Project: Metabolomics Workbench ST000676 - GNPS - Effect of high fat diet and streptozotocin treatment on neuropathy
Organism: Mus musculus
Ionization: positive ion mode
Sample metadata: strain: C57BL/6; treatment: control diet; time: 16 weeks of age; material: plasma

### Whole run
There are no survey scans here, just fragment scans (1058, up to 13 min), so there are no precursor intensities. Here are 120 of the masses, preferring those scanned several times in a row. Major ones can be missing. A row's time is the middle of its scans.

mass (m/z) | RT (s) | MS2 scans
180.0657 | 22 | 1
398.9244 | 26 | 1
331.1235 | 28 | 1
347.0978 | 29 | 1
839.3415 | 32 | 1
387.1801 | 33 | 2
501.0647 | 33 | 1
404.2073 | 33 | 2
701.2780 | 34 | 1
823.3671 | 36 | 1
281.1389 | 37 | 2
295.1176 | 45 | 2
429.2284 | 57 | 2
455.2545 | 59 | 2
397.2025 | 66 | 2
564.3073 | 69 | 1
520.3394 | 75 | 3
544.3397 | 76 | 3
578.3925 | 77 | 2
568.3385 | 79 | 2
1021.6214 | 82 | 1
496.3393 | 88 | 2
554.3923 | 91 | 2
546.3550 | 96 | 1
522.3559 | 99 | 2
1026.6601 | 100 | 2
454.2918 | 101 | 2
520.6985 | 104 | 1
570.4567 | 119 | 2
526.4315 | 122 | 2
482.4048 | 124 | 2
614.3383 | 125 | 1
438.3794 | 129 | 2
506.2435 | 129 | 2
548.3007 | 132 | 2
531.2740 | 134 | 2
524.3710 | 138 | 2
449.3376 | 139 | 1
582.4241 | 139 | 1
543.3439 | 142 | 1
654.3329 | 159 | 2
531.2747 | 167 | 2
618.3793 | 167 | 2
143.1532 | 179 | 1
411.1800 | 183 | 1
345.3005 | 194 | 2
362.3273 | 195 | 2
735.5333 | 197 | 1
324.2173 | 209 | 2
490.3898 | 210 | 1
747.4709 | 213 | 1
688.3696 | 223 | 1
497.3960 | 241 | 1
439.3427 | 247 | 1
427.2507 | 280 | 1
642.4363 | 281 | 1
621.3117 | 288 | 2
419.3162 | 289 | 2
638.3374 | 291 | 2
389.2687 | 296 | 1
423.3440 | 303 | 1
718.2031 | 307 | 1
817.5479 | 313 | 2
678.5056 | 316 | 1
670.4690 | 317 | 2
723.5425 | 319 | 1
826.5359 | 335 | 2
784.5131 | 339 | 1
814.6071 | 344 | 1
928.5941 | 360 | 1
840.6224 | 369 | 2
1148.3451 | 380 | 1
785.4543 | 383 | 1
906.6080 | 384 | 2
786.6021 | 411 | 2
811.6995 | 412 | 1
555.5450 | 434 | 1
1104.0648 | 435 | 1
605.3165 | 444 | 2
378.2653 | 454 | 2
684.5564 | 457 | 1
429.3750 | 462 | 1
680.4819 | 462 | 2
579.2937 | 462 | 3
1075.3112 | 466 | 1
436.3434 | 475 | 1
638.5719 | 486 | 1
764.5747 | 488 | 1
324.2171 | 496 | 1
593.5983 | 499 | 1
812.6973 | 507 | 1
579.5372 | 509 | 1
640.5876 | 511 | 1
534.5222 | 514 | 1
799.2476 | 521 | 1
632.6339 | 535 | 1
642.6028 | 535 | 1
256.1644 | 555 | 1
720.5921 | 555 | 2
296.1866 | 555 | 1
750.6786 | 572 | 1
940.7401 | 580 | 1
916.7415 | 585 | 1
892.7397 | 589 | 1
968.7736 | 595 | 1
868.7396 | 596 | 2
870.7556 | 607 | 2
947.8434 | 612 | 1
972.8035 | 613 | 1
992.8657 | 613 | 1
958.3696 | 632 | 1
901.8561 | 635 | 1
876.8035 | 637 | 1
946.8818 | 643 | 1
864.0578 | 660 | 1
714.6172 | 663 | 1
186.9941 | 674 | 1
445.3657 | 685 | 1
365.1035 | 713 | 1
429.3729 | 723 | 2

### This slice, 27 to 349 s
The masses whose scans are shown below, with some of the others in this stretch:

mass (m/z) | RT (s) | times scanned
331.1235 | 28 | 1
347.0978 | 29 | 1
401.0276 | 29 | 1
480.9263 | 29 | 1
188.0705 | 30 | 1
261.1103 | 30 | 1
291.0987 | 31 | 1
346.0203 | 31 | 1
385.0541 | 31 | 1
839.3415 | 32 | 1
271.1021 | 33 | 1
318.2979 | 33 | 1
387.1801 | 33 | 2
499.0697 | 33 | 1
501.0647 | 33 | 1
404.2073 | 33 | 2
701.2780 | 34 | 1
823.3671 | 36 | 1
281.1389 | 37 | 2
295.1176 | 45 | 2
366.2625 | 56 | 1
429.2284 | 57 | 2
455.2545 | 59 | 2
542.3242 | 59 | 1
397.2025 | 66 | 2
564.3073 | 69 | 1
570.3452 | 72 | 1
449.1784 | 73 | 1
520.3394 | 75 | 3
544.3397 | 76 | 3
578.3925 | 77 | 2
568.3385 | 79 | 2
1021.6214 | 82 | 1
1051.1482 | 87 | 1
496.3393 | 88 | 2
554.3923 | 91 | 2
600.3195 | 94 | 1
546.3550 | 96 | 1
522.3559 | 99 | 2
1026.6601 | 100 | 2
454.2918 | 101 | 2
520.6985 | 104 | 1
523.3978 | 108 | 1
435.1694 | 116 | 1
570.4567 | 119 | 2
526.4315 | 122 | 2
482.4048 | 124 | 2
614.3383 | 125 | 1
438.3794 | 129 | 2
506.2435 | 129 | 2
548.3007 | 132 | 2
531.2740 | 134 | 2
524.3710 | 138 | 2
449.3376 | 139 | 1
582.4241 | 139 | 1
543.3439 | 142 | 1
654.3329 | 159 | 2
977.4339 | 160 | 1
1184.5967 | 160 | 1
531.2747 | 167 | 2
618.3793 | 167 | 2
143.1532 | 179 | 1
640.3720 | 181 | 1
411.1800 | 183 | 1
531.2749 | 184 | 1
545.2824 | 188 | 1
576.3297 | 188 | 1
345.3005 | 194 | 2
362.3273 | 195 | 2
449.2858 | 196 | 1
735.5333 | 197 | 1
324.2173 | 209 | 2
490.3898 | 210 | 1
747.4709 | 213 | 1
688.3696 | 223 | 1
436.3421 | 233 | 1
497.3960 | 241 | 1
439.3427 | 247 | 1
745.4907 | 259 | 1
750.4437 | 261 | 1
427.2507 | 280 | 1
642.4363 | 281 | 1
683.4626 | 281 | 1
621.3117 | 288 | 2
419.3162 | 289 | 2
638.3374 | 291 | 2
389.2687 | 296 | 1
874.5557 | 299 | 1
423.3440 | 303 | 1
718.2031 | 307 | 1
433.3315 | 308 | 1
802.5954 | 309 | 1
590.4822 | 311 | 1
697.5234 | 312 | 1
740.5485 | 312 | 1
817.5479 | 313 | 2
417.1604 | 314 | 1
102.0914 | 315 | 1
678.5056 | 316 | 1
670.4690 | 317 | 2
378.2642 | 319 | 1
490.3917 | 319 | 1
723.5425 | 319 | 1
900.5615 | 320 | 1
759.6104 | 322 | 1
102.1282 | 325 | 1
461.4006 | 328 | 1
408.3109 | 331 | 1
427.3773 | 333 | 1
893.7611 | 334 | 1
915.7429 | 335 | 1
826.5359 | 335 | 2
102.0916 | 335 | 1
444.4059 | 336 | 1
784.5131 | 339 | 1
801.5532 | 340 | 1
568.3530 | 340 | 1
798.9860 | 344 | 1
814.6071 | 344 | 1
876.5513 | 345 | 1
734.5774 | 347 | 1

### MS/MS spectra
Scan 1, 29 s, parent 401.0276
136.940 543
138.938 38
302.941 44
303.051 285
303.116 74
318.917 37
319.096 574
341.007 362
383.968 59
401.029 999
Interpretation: Losses from the precursor: C2H4O2 to 341.007, H3PO4 to 303.051.

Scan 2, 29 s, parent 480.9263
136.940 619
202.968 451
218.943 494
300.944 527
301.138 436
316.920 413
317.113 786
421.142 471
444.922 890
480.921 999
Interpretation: Likely inorganic or metal-containing ion. A better scan would help confirm this. Confidence 0.71.

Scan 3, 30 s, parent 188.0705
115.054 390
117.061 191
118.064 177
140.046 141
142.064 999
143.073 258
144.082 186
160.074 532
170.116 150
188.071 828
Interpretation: Ion formula probably C11H10NO2+. Possibly formed in the source.

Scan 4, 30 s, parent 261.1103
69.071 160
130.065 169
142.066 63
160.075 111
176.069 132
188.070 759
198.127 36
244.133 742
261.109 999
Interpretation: The ion is C13H18NaO4+. This ion alone may not settle the call. Some main peaks are unassigned, so the spectrum may be mixed.

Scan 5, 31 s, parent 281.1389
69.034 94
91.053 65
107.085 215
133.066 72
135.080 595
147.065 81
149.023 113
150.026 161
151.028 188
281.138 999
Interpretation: Ion C15H21O5+, likely [M+H]+ of C15H20O5; structure open. Confidence 0.75.
Peaks:
69.034 = C4H5O+
91.053 = C7H7+
107.085 = C8H11+
133.066 = C9H9O+
135.080 = C9H11O+
147.065 = C6H11O4+
149.023 = C8H5O3+
281.138 = precursor

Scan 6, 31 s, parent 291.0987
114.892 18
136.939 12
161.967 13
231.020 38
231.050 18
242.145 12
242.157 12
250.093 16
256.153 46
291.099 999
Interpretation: Unknown.

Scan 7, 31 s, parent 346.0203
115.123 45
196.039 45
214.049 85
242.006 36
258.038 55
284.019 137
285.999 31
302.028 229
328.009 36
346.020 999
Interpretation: Likely metal adduct ion. Confidence 0.65.

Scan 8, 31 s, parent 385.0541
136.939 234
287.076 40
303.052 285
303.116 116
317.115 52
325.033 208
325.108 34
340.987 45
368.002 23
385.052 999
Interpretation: Losses from the precursor: C2H4O2 to 325.033, H3PO4 to 287.076.

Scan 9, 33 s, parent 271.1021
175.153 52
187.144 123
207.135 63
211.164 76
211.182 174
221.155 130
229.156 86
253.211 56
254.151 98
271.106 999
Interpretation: No confident match or formula.

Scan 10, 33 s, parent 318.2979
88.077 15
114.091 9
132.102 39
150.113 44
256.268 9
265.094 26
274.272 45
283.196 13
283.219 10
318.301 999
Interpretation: Low-mass fragments fit 88.077 C4H10NO+.

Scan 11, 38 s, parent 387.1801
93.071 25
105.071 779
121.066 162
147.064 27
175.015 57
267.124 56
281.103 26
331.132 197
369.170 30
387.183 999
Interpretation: Tentatively Cc1ccc(C2OC3COC(c4ccc(C)cc4)OC3C(C(O)CO)O2)cc1 (C22H26O6, [M+H]+). Confidence 0.51.
Ranked candidates for C22H26O6 [M+H]+:
Cc1ccc(C2OC3COC(c4ccc(C)cc4)OC3C(C(O)CO)O2)cc1 51%
Cc1ccc(C2OCC(C(O)C(O)C3COC(c4ccc(C)cc4)O3)O2)cc1 5%
other 44%
Peaks:
105.071 = C8H9+
121.066 = C8H9O+
267.124 = C14H19O5+
387.183 = precursor

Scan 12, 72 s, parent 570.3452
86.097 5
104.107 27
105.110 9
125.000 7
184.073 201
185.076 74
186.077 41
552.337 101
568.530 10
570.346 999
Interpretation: Tentatively the lipid LPC 22:6 (C30H50NO7P, [M+H]+). The selected precursor is its M+2 isotope peak. Confidence 0.65.

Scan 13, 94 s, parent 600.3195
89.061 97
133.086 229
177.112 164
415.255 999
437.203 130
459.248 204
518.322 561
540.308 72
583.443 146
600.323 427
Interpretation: Tentative formulas, best first: C33H46NO9+, score 0.12. Low-mass fragments fit 89.061 C4H9O2+.

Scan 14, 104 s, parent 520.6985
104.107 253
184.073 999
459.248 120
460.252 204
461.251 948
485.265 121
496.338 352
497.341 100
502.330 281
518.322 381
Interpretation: Low-mass fragments fit 104.107 C5H14NO+.

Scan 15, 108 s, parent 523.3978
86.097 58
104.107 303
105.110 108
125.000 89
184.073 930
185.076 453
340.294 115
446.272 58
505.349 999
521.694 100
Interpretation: Low-mass fragments fit 104.107 C5H14NO+, 86.097 C5H12N+.

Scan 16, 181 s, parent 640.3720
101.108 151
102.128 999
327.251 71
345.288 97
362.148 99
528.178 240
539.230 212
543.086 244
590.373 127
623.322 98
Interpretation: Low-mass fragments fit 102.128 C6H16N+, 101.108 C5H13N2+.

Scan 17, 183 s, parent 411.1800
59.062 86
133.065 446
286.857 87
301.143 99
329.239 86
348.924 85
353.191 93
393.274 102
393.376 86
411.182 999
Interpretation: Ion formula probably C24H27O6+.

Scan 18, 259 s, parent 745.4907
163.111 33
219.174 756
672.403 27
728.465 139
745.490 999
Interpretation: Tentatively CC(C)(C)c1cc(Cn2c(=O)n(Cc3cc(C(C)(C)C)c(O)c(C(C)(C)C)c3)c(=O)n(Cc3cc(C(C)(C)C)c(O)c(C(C)(C)C)c3)c2=O)ccc1O (C44H61N3O6, [M+NH4]+). Confidence 0.67. Class: Benzene and substituted derivatives.
Ranked candidates for C44H61N3O6 [M+NH4]+:
CC(C)(C)c1cc(Cn2c(=O)n(Cc3cc(C(C)(C)C)c(O)c(C(C)(C)C)c3)c(=O)n(Cc3cc(C(C)(C)C)c(O)c(C(C)(C)C)c3)c2=O)ccc1O 67%
other 33%
Peaks:
163.111 = C11H15O+
219.174 = C15H23O+
728.465 = C44H62N3O6+ (loss of NH3)
745.490 = precursor

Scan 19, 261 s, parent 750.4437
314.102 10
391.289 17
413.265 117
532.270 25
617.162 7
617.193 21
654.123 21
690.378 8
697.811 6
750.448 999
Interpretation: Appears at about the same time as scan 18, and together they fit one molecule, C44H61N3O6, as [M+NH4]+ there and [M+Na]+ here. Tentatively CC(C)(C)c1cc(Cn2c(=O)n(Cc3cc(C(C)(C)C)c(O)c(C(C)(C)C)c3)c(=O)n(Cc3cc(C(C)(C)C)c(O)c(C(C)(C)C)c3)c2=O)ccc1O (C44H61N3O6, [M+Na]+). Confidence 0.59. Class: Benzene and substituted derivatives. This ion alone may not settle the call.
Peaks:
314.102 = C17H16NO5+
391.289 = C27H37NO+•
690.378 = C42H53NNaO6+ (loss of C2H8N2)
750.448 = precursor

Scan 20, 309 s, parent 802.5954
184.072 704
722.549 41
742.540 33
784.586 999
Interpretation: Likely the lipid PC 36:2;O (C44H84NO9P, [M+H]+). A better scan would help confirm this. Confidence 0.74.
Peaks:
722.549 = C42H77NO6P+
784.586 = C44H83NO8P+ (loss of H2O)

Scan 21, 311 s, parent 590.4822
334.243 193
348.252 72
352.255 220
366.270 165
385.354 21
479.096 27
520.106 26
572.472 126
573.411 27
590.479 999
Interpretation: The ion is C33H68NO5S+. A better scan would help confirm this.

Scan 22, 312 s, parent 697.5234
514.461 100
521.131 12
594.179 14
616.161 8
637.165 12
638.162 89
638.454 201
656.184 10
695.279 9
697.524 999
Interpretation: Ion formula probably C37H75N2NaO6P+. A better scan would help confirm this. Confidence 0.70.
Peaks:
638.454 = C34H66NNaO6P+ (loss of C3H9N)
697.524 = precursor

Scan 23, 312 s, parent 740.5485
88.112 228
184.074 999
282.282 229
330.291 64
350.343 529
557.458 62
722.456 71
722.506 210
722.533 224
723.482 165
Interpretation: Tentative formulas, best first: C45H74NO7+, score 0.28; C38H79NO10P+, score 0.12. Low-mass fragments fit 88.112 C5H14N+.

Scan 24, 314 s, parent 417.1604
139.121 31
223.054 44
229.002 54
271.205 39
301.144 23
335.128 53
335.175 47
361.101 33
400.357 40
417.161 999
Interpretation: Ion formula probably C19H31O6P2+. A better scan would help confirm this.

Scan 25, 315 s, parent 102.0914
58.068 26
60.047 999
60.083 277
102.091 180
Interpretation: Ion formula probably C5H12NO+. Some main peaks are unassigned, so the spectrum may be mixed.

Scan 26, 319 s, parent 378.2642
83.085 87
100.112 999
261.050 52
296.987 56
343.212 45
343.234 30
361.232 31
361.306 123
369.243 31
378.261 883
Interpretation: Tentative formulas, best first: C22H36NO4+, score 0.61. Assuming C22H36NO4+: assigned ions: 100.112 C6H14N+, 83.085 C6H11+.

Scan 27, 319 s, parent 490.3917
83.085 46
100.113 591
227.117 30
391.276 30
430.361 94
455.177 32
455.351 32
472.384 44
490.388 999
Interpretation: Ion C30H52NO4+, likely [M+H]+ of C30H51NO4; structure open. Confidence 0.83.
Peaks:
83.085 = C6H11+
100.113 = C6H14N+
455.351 = C30H47O3+ (loss of H2O + NH3)
490.388 = precursor

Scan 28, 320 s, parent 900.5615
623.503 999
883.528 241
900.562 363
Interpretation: Ion C47H83NO13P+, likely [M+NH4]+ of C47H79O13P; structure open. Confidence 0.90. Class: Glycerophospholipids.

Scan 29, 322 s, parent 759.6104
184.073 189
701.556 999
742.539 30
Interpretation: Ion formula probably C44H85N2NaO4P+. A better scan would help confirm this.

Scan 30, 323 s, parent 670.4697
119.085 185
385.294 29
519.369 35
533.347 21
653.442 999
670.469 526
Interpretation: Ion C40H64NO7+, likely [M+NH4]+ of C40H60O7; structure open. Confidence 0.79.
Peaks:
119.085 = C9H11+
653.442 = C40H61O7+ (loss of NH3)
670.469 = precursor

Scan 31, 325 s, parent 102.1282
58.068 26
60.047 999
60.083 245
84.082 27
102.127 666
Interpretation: Ion formula probably C6H16N+. Some main peaks are unassigned, so the spectrum may be mixed.

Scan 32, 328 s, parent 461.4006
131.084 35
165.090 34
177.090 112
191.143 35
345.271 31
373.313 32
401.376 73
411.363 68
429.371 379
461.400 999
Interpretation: Ion C30H53O3+, likely [M+H]+ of C30H52O3; structure open. Confidence 0.90.
Ranked candidates for C30H52O3 [M+H]+:
COC12OC(C)(CCCC(C)CCCC(C)CCCC(C)C)CCC1=C(C)C(=O)C(C)=C2C 23%
COCc1c(C)c(C)c(O)c2c1OC(C)(CCCC(C)CCCC(C)CCCC(C)C)CC2 11%
COCc1c(C)c2c(c(C)c1O)CCC(C)(CCCC(C)CCCC(C)CCCC(C)C)O2 6%
COC1Cc2c(C)c(O)c(C)c(C)c2OC1(C)CCCC(C)CCCC(C)CCCC(C)C 6%
COC(C)(CCCC(C)CCCC(C)CCCC(C)C)CCC1=C(C)C(=O)C(C)=C(C)C1=O 6%
other 48%
Peaks:
177.090 = C11H13O2+
191.143 = C13H19O+
401.376 = C28H49O+ (loss of C2H4O2)
411.363 = C29H47O+
429.371 = C29H49O2+ (loss of CH4O)
461.400 = precursor

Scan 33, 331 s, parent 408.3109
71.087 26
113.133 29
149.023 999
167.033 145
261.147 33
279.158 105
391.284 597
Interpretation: Ion C24H42NO4+, likely [M+NH4]+ of C24H38O4; structure open. Confidence 0.87. Class: Benzene and substituted derivatives.
Peaks:
149.023 = C8H5O3+
279.158 = C16H23O4+
391.284 = C24H39O4+ (loss of NH3)

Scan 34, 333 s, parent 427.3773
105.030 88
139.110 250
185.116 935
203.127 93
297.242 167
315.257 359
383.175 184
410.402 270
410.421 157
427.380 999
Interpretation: The ion is C26H51O4+. A better scan would help confirm this.

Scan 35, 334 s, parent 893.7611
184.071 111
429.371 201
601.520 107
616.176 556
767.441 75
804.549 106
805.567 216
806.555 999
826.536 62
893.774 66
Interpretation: Ion formula probably C58H101O6+. This ion alone may not settle the call. Some main peaks are unassigned, so the spectrum may be mixed.

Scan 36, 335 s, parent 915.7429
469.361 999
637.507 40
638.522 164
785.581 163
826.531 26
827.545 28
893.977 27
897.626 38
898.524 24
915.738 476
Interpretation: Ion formula probably C58H100NaO6+. A better scan would help confirm this.

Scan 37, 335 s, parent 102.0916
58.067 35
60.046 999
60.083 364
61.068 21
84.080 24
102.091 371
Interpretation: Ion formula probably C5H12NO+.

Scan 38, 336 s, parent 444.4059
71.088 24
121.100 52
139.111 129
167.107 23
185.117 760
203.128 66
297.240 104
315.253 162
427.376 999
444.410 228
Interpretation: The ion is C26H54NO4+. This ion alone may not settle the call.

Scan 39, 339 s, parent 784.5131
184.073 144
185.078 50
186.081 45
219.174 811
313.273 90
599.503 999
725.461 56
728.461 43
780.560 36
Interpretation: Tentatively the lipid PS 34:1 (C40H76NO10P, [M+Na]+). This ion alone may not settle the call. Confidence 0.57.
Peaks:
219.174 = C15H23O+
313.273 = C19H37O3+

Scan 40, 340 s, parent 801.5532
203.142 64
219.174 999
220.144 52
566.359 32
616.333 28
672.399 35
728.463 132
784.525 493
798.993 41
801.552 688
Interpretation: Tentatively Irganox 3114, CC(C)(C)c1cc(Cn2c(=O)n(Cc3cc(C(C)(C)C)c(O)c(C(C)(C)C)c3)c(=O)n(Cc3cc(C(C)(C)C)c(O)c(C(C)(C)C)c3)c2=O)cc(C(C)(C)C)c1O (C48H69N3O6, [M+NH4]+). Confidence 0.66. Class: Benzene and substituted derivatives.
Ranked candidates for C48H69N3O6 [M+NH4]+:
Irganox 3114, CC(C)(C)c1cc(Cn2c(=O)n(Cc3cc(C(C)(C)C)c(O)c(C(C)(C)C)c3)c(=O)n(Cc3cc(C(C)(C)C)c(O)c(C(C)(C)C)c3)c2=O)cc(C(C)(C)C)c1O 66%
other 34%
Peaks:
203.142 = C14H19O+
219.174 = C15H23O+
220.144 = C12H18N3O+
728.463 = C44H62N3O6+ (loss of C4H11N)
784.525 = C48H70N3O6+ (loss of NH3)
801.552 = precursor

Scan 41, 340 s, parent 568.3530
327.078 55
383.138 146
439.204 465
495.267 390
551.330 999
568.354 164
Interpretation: Ion C34H51NO4P+, likely [M+NH4]+ of C34H47O4P; structure open. Confidence 0.90.
Ranked candidates for C34H47O4P [M+NH4]+:
bis(2,4-ditert-butylphenyl) phenyl phosphate, CC(C)(C)c1ccc(OP(=O)(Oc2ccccc2)Oc2ccc(C(C)(C)C)cc2C(C)(C)C)c(C(C)(C)C)c1 22%
CC(C)(C)c1ccc(OP(=O)(Oc2ccc(C(C)(C)C)cc2)Oc2ccc(C(C)(C)C)cc2C(C)(C)C)cc1 (in silico) 12%
other 66%
Peaks:
327.078 = C18H16O4P+
439.204 = C26H32O4P+
495.267 = C30H40O4P+ (loss of C4H11N)
551.330 = C34H48O4P+ (loss of NH3)
568.354 = precursor

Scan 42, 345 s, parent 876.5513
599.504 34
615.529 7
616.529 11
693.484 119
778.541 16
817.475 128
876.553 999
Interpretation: Ion C50H80NNaO8P+, likely [M+Na]+ of C50H80NO8P; structure open. Confidence 0.85. Class: Glycerophospholipids. A better scan would help confirm this.
Peaks:
817.475 = C47H71NaO8P+ (loss of C3H9N)
876.553 = precursor

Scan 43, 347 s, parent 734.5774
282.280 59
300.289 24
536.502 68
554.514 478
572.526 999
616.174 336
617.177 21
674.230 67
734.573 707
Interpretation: Losses from the precursor: C6H10O5 to 572.526, C6H12O6 to 554.514.

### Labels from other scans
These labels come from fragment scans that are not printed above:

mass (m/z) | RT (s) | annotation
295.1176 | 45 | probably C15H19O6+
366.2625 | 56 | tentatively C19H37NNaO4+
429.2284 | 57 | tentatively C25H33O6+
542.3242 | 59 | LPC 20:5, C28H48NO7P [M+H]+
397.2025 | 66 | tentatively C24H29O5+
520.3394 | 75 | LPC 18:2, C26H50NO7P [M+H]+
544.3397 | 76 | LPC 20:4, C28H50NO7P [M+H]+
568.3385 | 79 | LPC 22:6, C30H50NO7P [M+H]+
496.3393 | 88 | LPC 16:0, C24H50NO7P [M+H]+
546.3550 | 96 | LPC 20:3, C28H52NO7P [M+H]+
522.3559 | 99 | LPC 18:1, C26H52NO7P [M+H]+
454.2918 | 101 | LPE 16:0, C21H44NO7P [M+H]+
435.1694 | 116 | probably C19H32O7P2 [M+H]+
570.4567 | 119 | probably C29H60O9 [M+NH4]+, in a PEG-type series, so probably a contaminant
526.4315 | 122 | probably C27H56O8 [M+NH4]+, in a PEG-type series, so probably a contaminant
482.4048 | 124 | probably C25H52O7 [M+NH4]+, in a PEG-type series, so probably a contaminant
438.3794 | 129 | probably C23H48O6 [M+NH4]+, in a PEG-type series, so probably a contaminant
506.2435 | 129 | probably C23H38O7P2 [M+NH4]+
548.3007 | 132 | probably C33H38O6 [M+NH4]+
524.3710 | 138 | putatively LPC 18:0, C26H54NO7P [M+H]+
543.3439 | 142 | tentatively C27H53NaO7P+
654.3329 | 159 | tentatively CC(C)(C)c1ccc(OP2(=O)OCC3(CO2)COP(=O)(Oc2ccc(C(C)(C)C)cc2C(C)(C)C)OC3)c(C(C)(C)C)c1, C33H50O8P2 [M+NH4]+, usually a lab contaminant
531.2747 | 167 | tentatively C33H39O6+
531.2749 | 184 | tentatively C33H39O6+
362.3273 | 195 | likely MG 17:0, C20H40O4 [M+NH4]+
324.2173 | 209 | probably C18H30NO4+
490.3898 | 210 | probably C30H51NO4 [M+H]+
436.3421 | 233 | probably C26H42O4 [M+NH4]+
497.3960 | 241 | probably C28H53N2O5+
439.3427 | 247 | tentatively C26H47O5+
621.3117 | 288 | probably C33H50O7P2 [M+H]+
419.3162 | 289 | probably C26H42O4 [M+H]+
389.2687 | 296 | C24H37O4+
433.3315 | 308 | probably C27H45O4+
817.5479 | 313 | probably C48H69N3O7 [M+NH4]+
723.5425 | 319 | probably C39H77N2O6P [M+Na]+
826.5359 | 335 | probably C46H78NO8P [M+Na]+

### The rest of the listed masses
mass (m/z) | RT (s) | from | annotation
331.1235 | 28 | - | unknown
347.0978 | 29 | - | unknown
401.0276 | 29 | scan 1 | unknown
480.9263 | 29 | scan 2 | probably an inorganic or metal-containing ion
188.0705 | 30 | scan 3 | tentatively C11H10NO2+
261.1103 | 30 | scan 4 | probably C13H18NaO4+ (the spectrum may be mixed)
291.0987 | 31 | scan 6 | unknown
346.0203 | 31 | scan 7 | probably a metal adduct ion
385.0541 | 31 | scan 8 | unknown
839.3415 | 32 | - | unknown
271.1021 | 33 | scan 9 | unknown
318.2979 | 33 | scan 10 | unknown
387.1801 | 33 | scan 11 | tentatively Cc1ccc(C2OC3COC(c4ccc(C)cc4)OC3C(C(O)CO)O2)cc1, C22H26O6 [M+H]+
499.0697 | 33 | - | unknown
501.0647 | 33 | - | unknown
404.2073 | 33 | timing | probably [M+NH4]+ of the molecule that gives 387.1801 (C22H26O6)
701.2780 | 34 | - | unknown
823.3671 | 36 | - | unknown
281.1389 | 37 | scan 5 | probably C15H20O5 [M+H]+
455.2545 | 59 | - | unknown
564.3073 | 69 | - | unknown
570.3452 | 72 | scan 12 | perhaps an isotope peak of C30H51NO7P+
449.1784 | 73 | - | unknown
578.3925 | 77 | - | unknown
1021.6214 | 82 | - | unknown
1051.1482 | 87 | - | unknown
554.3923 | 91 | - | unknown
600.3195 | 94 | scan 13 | unknown
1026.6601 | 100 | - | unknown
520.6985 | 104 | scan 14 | unknown
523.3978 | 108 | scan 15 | unknown
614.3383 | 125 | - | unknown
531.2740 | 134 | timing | probably [M+H]+ of the molecule that gives 548.3007 (C33H38O6)
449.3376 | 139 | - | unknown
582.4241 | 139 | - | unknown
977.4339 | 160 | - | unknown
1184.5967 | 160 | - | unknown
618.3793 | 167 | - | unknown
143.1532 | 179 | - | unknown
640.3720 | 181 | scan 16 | unknown
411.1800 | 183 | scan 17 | tentatively C24H27O6+
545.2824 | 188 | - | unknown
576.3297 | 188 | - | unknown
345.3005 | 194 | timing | probably [M+H]+ of the molecule that gives 362.3273 (likely MG 17:0)
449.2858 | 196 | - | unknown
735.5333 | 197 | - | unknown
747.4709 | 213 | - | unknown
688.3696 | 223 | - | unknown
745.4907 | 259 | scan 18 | tentatively CC(C)(C)c1cc(Cn2c(=O)n(Cc3cc(C(C)(C)C)c(O)c(C(C)(C)C)c3)c(=O)n(Cc3cc(C(C)(C)C)c(O)c(C(C)(C)C)c3)c2=O)ccc1O, C44H61N3O6 [M+NH4]+, usually a lab contaminant
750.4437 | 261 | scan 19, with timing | probably [M+Na]+ of the molecule that gives 745.4907 (C44H61N3O6), usually a lab contaminant
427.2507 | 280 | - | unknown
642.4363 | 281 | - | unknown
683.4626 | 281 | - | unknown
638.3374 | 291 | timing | probably [M+NH4]+ of the molecule that gives 621.3117 (C33H50O7P2)
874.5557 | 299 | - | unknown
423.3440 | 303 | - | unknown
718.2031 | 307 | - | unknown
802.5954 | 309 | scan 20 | likely PC 36:2;O, C44H84NO9P [M+H]+
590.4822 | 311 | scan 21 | probably C33H68NO5S+
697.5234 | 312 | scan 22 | tentatively C37H75N2NaO6P+
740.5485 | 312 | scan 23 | unknown
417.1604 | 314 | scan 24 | tentatively C19H31O6P2+
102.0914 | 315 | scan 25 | tentatively C5H12NO+ (the spectrum may be mixed)
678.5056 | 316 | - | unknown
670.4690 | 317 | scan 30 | probably C40H60O7 [M+NH4]+
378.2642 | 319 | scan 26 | unknown
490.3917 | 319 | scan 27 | probably C30H51NO4 [M+H]+
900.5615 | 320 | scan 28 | probably C47H79O13P [M+NH4]+
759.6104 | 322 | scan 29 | tentatively C44H85N2NaO4P+
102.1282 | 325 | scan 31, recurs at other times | tentatively C6H16N+ (the spectrum may be mixed) (perhaps background, or a peak's tail)
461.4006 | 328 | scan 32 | probably C30H52O3 [M+H]+
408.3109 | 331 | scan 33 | probably C24H38O4 [M+NH4]+
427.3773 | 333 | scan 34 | probably C26H51O4+
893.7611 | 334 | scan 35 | tentatively C58H101O6+ (the spectrum may be mixed)
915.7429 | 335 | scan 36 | tentatively C58H100NaO6+
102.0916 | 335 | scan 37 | tentatively C5H12NO+
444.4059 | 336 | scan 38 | probably C26H54NO4+
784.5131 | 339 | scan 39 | tentatively PS 34:1, C40H76NO10P [M+Na]+
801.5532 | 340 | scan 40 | tentatively Irganox 3114, C48H69N3O6 [M+NH4]+, usually a lab contaminant
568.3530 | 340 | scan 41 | probably C34H47O4P [M+NH4]+
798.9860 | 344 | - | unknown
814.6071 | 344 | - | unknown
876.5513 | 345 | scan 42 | probably C50H80NO8P [M+Na]+
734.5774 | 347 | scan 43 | unknown

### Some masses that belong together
- At 33 s, 2 masses probably come from one molecule, tentatively Cc1ccc(C2OC3COC(c4ccc(C)cc4)OC3C(C(O)CO)O2)cc1 (C22H26O6): 387.1801 [M+H]+ and 404.2073 [M+NH4]+.
- At 132 s, 2 masses probably come from one molecule, C33H38O6: 548.3007 [M+NH4]+ and 531.2740 [M+H]+.
- At 195 s, 2 masses probably come from one molecule, likely MG 17:0 (C20H40O4): 362.3273 [M+NH4]+ and 345.3005 [M+H]+.
- At 259 s, 2 masses probably come from one molecule, tentatively CC(C)(C)c1cc(Cn2c(=O)n(Cc3cc(C(C)(C)C)c(O)c(C(C)(C)C)c3)c(=O)n(Cc3cc(C(C)(C)C)c(O)c(C(C)(C)C)c3)c2=O)ccc1O (C44H61N3O6), usually a lab contaminant: 745.4907 [M+NH4]+ and 750.4437 [M+Na]+.
- At 288 s, 2 masses probably come from one molecule, C33H50O7P2: 621.3117 [M+H]+ and 638.3374 [M+NH4]+.